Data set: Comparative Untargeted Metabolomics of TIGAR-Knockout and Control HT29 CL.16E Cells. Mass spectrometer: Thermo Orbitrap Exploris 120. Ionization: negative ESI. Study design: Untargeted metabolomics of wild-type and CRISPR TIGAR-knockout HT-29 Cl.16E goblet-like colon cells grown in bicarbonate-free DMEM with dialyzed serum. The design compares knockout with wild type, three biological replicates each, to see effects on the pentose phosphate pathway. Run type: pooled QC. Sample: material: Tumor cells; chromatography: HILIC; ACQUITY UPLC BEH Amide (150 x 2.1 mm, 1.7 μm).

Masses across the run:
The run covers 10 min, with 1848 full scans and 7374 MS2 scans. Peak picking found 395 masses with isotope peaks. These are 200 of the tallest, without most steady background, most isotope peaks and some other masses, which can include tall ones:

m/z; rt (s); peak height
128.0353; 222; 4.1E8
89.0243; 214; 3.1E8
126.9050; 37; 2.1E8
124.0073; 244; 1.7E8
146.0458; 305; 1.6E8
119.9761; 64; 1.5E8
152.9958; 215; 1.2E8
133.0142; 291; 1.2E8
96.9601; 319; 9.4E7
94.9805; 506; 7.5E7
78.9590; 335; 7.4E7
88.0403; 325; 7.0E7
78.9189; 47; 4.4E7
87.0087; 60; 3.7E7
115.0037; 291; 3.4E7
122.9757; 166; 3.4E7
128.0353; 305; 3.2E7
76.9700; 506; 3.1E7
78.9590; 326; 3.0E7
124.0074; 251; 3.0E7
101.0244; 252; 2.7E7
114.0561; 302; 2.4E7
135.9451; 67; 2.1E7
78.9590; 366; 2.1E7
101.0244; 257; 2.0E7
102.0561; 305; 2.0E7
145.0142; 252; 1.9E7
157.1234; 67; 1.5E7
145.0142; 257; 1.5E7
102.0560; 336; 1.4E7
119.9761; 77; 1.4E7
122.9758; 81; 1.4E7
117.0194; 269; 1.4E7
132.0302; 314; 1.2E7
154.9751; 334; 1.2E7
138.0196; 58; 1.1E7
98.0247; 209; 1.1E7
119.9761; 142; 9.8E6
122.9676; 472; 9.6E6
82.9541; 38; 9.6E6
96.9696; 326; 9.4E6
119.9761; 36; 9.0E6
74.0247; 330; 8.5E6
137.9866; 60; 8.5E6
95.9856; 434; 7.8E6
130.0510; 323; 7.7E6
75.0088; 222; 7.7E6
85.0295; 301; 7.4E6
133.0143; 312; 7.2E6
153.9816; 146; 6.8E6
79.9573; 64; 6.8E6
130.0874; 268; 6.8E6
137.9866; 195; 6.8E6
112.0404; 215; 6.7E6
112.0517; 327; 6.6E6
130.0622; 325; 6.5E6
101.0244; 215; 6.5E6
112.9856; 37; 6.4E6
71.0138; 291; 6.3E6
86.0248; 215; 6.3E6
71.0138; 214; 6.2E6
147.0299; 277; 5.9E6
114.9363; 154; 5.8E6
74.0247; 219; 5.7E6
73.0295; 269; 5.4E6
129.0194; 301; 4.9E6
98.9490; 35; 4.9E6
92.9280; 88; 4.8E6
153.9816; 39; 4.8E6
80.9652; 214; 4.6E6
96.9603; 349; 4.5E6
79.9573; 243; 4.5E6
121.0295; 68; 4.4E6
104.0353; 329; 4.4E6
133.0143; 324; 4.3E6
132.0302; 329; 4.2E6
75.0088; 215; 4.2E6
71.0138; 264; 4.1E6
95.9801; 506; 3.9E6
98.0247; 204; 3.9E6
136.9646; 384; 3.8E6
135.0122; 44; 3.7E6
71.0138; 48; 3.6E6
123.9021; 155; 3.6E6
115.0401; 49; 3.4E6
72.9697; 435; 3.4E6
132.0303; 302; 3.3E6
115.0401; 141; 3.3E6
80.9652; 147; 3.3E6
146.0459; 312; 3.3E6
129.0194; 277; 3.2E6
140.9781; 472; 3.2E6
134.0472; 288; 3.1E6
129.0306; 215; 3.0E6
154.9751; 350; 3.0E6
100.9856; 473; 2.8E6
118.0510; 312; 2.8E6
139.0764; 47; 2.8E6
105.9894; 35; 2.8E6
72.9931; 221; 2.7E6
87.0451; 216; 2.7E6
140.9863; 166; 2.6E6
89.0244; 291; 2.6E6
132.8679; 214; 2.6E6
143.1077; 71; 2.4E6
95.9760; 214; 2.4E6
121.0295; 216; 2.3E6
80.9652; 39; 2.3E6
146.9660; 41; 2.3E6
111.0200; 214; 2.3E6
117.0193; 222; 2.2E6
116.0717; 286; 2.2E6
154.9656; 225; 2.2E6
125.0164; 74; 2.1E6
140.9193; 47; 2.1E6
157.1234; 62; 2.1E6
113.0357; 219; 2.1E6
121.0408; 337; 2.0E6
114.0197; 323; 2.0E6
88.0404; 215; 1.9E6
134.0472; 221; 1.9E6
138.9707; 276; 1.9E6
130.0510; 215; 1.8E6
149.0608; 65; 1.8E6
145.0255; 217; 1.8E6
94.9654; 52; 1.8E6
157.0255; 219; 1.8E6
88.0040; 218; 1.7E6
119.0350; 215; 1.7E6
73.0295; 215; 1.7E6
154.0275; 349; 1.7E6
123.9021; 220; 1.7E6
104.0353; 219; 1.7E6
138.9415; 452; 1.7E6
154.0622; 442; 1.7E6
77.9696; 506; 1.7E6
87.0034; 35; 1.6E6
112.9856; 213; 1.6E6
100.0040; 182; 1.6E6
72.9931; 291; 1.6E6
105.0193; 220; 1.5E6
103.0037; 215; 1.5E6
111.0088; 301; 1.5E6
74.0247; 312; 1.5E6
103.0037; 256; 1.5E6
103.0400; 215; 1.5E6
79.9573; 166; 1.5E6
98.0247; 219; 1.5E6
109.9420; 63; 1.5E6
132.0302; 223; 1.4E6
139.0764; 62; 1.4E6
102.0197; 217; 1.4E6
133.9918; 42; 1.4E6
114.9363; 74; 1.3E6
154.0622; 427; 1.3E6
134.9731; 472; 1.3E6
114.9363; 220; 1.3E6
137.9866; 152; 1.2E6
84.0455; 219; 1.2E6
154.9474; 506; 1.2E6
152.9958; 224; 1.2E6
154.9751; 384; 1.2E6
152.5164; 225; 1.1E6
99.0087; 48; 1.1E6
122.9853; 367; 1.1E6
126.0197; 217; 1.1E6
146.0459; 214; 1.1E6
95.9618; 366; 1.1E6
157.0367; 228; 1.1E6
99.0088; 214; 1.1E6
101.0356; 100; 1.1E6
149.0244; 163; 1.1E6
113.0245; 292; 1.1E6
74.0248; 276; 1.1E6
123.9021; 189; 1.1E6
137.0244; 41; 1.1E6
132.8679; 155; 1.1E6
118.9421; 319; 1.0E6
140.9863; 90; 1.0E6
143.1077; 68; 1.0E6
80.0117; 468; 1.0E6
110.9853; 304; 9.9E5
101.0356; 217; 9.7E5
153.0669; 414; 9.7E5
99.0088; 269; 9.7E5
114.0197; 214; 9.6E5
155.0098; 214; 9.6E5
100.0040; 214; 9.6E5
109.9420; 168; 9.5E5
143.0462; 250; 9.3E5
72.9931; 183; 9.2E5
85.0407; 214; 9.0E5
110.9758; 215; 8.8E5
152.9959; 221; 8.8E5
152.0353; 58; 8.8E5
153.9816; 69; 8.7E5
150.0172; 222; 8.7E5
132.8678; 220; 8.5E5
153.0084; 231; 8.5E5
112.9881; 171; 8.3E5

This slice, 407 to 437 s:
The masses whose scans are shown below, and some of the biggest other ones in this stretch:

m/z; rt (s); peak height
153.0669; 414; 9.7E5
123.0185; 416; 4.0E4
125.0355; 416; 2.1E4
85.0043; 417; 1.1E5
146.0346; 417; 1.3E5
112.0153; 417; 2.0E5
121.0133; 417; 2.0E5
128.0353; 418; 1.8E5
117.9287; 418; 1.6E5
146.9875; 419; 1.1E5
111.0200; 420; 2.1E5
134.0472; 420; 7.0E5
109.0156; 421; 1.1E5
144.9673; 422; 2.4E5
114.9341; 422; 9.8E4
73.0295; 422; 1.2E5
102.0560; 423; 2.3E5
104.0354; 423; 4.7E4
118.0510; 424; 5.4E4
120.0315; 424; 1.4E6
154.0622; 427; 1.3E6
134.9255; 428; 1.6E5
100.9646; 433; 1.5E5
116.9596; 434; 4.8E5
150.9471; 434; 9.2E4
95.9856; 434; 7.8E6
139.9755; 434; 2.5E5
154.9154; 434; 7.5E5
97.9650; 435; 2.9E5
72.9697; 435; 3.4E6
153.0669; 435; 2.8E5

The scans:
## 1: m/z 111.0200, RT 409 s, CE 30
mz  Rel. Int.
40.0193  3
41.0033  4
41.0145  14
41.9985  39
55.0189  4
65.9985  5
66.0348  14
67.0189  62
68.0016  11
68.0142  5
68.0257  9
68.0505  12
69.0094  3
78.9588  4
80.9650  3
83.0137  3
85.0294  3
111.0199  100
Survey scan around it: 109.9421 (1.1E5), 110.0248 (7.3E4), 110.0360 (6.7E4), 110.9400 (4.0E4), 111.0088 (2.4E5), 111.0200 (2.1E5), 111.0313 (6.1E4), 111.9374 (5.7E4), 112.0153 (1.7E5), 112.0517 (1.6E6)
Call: Peaks explained: 68.0142 C3H2NO-, 41.9985 CNO-. Ion C4H3N2O2-, likely [M-H]- of C4H4N2O2; structure open. The spectrum may be mixed.

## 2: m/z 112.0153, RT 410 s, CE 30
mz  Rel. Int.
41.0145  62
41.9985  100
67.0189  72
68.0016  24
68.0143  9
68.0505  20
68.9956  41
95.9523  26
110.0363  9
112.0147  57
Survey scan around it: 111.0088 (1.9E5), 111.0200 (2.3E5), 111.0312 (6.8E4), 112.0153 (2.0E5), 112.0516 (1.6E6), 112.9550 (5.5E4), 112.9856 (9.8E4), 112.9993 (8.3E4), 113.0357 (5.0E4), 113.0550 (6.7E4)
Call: Ion C3H2N3O2-, likely [M-H]- of C3H3N3O2; structure open. The spectrum may be mixed.
Chance of each structure for C3H3N3O2 [M-H]-:
- 2-amino-1H-imidazole-4,5-dione, NC1=NC(=O)C(=O)N1, p=0.18
- 1H-1,3,5-triazine-2,4-dione, O=c1nc[nH]c(=O)[nH]1, p=0.10
- 2H-1,2,4-triazine-3,5-dione, O=c1cn[nH]c(=O)[nH]1, p=0.06
- something else, p=0.66

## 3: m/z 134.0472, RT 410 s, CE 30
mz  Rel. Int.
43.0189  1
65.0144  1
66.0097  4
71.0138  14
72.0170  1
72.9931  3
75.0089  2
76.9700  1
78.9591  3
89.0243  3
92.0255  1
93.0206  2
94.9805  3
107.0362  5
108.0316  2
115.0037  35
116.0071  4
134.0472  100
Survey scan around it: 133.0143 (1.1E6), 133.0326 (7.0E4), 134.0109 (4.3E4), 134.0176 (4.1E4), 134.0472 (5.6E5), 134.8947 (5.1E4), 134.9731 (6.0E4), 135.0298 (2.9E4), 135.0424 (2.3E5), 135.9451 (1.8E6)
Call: Losses from the precursor: HCN to 107.0362. Composition C5H4N5-; not identified further.

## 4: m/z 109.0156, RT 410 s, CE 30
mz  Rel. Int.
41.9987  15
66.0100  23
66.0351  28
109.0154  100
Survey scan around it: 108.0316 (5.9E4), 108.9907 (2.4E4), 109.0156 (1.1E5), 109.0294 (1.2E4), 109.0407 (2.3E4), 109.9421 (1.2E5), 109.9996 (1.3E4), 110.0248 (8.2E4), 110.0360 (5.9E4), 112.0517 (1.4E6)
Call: Losses from the precursor: HNCO to 66.0100. Composition C3HN4O-; not identified further.

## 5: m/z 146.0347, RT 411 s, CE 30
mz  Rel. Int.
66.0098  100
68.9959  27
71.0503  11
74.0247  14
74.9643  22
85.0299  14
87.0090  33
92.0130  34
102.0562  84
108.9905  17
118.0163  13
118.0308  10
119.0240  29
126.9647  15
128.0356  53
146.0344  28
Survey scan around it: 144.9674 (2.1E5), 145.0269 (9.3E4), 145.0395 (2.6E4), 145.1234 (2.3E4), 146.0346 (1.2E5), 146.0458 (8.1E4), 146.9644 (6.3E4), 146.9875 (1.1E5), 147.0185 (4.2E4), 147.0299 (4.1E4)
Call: Losses from the precursor: HCN to 119.0240. Low-mass fragments fit 87.0090 C3H3O3-, 85.0299 C4H5O2-, 74.0247 C2H4NO2-.

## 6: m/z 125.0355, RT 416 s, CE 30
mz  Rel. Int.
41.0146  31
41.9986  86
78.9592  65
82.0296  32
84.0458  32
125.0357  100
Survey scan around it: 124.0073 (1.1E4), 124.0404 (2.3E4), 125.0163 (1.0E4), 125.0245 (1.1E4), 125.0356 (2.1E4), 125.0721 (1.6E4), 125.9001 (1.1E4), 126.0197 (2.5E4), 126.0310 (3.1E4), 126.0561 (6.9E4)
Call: Fragments: 82.0296 C4H4NO-, 41.9986 CNO-. Composition C5H5N2O2-; not identified further.

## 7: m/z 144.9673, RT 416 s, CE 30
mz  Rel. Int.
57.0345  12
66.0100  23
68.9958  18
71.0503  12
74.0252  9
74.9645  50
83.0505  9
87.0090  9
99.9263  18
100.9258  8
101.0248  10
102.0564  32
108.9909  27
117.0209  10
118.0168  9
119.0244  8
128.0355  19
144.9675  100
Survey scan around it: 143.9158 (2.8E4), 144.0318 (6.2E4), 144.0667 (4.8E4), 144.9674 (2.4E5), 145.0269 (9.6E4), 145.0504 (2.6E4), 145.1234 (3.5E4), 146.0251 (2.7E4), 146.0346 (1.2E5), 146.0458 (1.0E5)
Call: Losses from the precursor: HCl to 108.9909. Fragment formulas: 108.9909 C3F3O-, 74.9645 C2ClO-, 68.9958 CF3-. Tentatively 3-chloro-1,1,1-trifluoropropan-2-one, O=C(CCl)C(F)(F)F (C3H2ClF3O, [M-H]-).

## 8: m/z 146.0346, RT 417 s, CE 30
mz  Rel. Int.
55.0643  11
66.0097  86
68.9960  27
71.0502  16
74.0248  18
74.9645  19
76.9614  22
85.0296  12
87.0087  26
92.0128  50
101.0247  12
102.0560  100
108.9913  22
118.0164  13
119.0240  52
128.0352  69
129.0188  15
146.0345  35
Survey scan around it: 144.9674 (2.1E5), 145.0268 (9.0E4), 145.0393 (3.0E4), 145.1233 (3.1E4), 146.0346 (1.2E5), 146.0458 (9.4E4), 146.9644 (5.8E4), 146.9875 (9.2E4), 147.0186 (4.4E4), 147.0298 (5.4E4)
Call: Losses from the precursor: HCN to 119.0240. Low-mass fragments fit 101.0247 C4H5O3-, 87.0087 C3H3O3-, 85.0296 C4H5O2-, 74.0248 C2H4NO2-.

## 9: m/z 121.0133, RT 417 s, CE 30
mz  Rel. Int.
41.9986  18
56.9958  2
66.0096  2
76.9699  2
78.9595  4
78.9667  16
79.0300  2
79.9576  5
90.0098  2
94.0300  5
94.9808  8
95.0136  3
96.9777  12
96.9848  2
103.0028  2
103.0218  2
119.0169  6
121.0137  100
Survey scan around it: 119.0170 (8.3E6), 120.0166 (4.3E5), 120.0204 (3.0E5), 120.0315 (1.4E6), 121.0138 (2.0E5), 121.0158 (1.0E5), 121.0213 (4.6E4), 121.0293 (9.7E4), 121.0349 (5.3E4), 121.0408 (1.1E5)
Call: Losses from the precursor: C3H6 to 78.9667. The spectrum may be mixed.

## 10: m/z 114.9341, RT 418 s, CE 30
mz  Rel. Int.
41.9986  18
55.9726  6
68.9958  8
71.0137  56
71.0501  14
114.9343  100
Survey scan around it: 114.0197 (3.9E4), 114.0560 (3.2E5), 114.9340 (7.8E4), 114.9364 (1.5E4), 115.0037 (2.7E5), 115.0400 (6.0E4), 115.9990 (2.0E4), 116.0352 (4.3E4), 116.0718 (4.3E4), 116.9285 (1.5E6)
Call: Unassigned. The spectrum may be mixed.

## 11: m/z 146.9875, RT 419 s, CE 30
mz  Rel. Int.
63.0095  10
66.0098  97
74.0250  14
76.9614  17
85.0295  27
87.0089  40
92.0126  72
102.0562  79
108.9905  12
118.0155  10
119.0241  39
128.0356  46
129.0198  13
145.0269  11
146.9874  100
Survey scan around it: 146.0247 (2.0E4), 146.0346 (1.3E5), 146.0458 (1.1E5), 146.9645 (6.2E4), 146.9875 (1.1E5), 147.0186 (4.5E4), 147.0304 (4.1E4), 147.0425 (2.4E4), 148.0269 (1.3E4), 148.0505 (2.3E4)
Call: Low-mass fragments fit 87.0089 C3H3O3-. The spectrum may be mixed.

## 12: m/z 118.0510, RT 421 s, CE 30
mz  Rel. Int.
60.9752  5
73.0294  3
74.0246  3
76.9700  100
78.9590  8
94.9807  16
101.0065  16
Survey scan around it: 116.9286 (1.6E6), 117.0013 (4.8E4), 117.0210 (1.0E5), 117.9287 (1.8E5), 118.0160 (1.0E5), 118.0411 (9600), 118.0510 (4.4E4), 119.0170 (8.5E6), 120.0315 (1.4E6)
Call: Tentative composition C4H8NO3-. Much of the strong signal is not assigned to this ion. The spectrum may be mixed.

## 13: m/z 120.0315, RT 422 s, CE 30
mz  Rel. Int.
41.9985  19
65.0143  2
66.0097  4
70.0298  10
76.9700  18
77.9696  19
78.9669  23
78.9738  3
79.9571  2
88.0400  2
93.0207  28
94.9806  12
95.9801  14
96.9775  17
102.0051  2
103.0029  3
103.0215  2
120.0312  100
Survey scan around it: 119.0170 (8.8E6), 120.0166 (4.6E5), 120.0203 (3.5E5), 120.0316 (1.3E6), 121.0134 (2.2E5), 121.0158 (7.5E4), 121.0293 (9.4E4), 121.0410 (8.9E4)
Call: Losses from the precursor: HCN to 93.0207. Composition C4H2N5-; not identified further.

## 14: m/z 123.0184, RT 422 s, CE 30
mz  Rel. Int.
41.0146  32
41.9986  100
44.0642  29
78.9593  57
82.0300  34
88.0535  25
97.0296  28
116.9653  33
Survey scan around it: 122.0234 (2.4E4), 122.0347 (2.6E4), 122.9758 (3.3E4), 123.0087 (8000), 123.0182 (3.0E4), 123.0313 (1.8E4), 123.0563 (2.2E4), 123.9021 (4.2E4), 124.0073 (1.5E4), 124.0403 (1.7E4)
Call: Unassigned. The spectrum may be mixed.

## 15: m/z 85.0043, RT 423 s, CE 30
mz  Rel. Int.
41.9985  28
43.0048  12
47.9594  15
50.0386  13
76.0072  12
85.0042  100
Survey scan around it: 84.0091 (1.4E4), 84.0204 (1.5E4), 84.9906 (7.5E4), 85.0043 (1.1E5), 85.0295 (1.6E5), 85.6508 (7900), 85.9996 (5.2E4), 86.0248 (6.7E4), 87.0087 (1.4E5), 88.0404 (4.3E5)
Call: Losses from the precursor: HNCO to 41.9985. Composition C2HN2O2-; not identified further. The spectrum may be mixed.

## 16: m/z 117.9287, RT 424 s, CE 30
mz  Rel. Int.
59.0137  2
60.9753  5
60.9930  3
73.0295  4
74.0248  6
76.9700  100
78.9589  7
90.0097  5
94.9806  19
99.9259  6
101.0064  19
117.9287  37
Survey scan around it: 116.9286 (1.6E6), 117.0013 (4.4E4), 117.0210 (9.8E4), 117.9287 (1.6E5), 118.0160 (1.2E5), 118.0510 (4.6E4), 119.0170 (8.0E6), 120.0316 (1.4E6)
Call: Likely inorganic or metal-containing ion. The spectrum may be mixed.

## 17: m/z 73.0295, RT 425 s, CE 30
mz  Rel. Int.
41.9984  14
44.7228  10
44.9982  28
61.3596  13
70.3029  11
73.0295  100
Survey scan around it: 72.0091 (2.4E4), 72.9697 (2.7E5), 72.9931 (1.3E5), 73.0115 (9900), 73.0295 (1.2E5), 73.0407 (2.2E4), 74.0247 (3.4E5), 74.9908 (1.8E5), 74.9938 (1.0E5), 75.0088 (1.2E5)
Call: Losses from the precursor: C2H4 to 44.9982. Ion C3H5O2-, likely [M-H]- of C3H6O2; structure open. The spectrum may be mixed.

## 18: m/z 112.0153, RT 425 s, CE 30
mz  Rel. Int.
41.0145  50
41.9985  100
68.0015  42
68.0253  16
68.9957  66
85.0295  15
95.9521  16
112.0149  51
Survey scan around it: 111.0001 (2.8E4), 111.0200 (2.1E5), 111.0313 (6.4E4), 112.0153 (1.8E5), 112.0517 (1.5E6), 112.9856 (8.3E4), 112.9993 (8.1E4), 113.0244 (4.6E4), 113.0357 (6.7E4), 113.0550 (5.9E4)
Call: Ion C3H2N3O2-, likely [M-H]- of C3H3N3O2; structure open. The spectrum may be mixed.
Chance of each structure for C3H3N3O2 [M-H]-:
- 2-amino-1H-imidazole-4,5-dione, NC1=NC(=O)C(=O)N1, p=0.19
- 1H-1,3,5-triazine-2,4-dione, O=c1nc[nH]c(=O)[nH]1, p=0.10
- 2H-1,2,4-triazine-3,5-dione, O=c1cn[nH]c(=O)[nH]1, p=0.06
- something else, p=0.65

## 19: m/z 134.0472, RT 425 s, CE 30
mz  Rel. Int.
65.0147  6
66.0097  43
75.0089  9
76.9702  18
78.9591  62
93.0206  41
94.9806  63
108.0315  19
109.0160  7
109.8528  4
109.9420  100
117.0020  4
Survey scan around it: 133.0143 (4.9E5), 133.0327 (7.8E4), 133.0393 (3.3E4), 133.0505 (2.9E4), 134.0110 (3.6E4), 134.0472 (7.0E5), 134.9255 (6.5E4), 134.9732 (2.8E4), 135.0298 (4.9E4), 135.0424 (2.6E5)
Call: Tentative composition C5H4N5-. Much of the strong signal is not assigned to this ion.

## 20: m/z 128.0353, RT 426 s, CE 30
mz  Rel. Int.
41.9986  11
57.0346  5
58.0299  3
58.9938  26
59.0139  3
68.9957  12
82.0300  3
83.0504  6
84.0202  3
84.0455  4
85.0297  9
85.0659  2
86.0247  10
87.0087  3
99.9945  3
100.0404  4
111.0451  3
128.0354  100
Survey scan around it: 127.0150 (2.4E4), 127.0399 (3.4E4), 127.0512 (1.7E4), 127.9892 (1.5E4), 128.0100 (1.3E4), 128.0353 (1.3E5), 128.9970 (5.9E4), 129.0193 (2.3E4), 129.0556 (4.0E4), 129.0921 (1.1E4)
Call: Losses from the precursor: CO to 100.0404, C2H2O to 86.0247, HNCO to 85.0297, CO2 to 84.0455. Assigned ions: 86.0247 C3H4NO2-, 41.9986 CNO-. Composition C5H6NO3-; not identified further.

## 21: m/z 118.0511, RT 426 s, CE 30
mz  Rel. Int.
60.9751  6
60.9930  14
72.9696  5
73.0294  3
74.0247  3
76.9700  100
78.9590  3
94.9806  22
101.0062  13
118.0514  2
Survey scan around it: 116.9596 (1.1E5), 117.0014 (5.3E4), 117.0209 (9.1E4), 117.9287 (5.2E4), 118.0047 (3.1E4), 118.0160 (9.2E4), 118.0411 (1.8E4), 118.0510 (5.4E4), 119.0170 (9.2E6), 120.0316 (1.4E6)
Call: Ion C4H8NO3-, likely [M-H]- of C4H9NO3; structure open. Much of the strong signal is not assigned to this ion. The spectrum may be mixed.

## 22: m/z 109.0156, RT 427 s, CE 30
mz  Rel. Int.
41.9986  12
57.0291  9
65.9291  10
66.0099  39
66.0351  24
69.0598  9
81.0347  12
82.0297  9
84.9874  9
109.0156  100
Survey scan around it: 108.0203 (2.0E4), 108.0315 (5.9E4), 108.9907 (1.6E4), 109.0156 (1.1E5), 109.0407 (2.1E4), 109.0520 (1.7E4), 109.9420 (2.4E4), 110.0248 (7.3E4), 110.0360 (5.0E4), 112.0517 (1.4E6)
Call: Losses from the precursor: HNCO to 66.0099. Tentative composition C3HN4O-.

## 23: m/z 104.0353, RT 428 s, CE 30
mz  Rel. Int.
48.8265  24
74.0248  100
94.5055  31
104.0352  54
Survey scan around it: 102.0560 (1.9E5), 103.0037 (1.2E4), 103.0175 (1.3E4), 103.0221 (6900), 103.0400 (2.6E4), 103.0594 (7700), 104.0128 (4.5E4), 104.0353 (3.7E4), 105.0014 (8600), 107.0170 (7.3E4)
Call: Losses from the precursor: CH2O to 74.0248. Ion C3H6NO3-, likely [M-H]- of C3H7NO3; structure open. A better scan would help confirm this. The spectrum may be mixed.
Chance of each structure for C3H7NO3 [M-H]-:
- 2-nitro-1-propanol, CC(CO)[N+](=O)[O-], p=0.26
- SERINE, NC(CO)C(=O)O, p=0.09
- 3-Nitropropanol, O=[N+]([O-])CCCO, p=0.03
- N,N-bis(hydroxymethyl)formamide, O=CN(CO)CO, p=0.03
- something else, p=0.59

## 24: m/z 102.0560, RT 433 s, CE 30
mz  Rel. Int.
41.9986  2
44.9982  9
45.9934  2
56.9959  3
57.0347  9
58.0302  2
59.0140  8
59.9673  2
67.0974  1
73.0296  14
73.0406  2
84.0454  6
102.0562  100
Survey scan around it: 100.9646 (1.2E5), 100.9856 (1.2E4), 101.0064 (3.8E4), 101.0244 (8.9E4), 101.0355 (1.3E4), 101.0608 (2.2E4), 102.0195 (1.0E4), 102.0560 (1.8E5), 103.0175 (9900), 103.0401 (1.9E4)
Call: Ion C4H8NO2-, likely [M-H]- of C4H9NO2; structure open.
Chance of each structure for C4H9NO2 [M-H]-:
- gamma-Aminobutyric acid, NCCCC(=O)O, p=0.30
- 2-hydroxybutanamide, CCC(O)C(N)=O, p=0.06
- something else, p=0.64

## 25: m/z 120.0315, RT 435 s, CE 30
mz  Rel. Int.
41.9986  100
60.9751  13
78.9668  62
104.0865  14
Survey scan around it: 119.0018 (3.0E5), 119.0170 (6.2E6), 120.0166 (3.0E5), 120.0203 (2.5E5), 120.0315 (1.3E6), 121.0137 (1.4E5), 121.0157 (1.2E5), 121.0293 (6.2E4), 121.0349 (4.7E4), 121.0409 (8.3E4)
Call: Composition C4H2N5-; not identified further. A better scan would help confirm this. Much of the strong signal is not assigned to this ion.

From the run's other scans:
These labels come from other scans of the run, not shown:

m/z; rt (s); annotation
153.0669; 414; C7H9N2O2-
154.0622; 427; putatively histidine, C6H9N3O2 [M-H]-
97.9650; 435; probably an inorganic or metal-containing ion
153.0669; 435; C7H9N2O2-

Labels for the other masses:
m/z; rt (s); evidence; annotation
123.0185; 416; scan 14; no label
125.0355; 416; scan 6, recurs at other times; C5H5N2O2- (perhaps background, or a peak's tail)
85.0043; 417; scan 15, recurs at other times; probably C2HN2O2- (the spectrum may be mixed) (perhaps background, or a peak's tail)
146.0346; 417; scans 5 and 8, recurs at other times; no label (perhaps background, or a peak's tail)
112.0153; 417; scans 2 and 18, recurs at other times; probably C3H3N3O2 [M-H]- (the spectrum may be mixed) (perhaps background, or a peak's tail)
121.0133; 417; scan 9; no label
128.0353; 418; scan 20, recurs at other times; probably C5H6NO3- (perhaps background, or a peak's tail)
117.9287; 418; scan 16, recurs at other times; probably an inorganic or metal-containing ion (perhaps background, or a peak's tail)
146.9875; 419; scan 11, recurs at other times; no label (perhaps background, or a peak's tail)
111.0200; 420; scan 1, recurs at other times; probably C4H4N2O2 [M-H]- (the spectrum may be mixed) (perhaps background, or a peak's tail)
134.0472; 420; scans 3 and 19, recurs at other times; probably C5H4N5- (perhaps background, or a peak's tail)
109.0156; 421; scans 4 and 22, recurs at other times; C3HN4O- (perhaps background, or a peak's tail)
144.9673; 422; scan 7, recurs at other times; tentatively 3-chloro-1,1,1-trifluoropropan-2-one, C3H2ClF3O [M-H]- (perhaps background, or a peak's tail)
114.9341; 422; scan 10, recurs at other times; no label (perhaps background, or a peak's tail)
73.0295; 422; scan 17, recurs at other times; probably C3H6O2 [M-H]- (the spectrum may be mixed) (perhaps background, or a peak's tail)
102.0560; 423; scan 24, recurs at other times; probably C4H9NO2 [M-H]- (perhaps background, or a peak's tail)
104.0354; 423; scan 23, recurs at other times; probably C3H7NO3 [M-H]- (the spectrum may be mixed) (perhaps background, or a peak's tail)
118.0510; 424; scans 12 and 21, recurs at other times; probably C4H9NO3 [M-H]- (the spectrum may be mixed) (perhaps background, or a peak's tail)
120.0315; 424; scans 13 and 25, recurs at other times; probably C4H2N5- (perhaps background, or a peak's tail)
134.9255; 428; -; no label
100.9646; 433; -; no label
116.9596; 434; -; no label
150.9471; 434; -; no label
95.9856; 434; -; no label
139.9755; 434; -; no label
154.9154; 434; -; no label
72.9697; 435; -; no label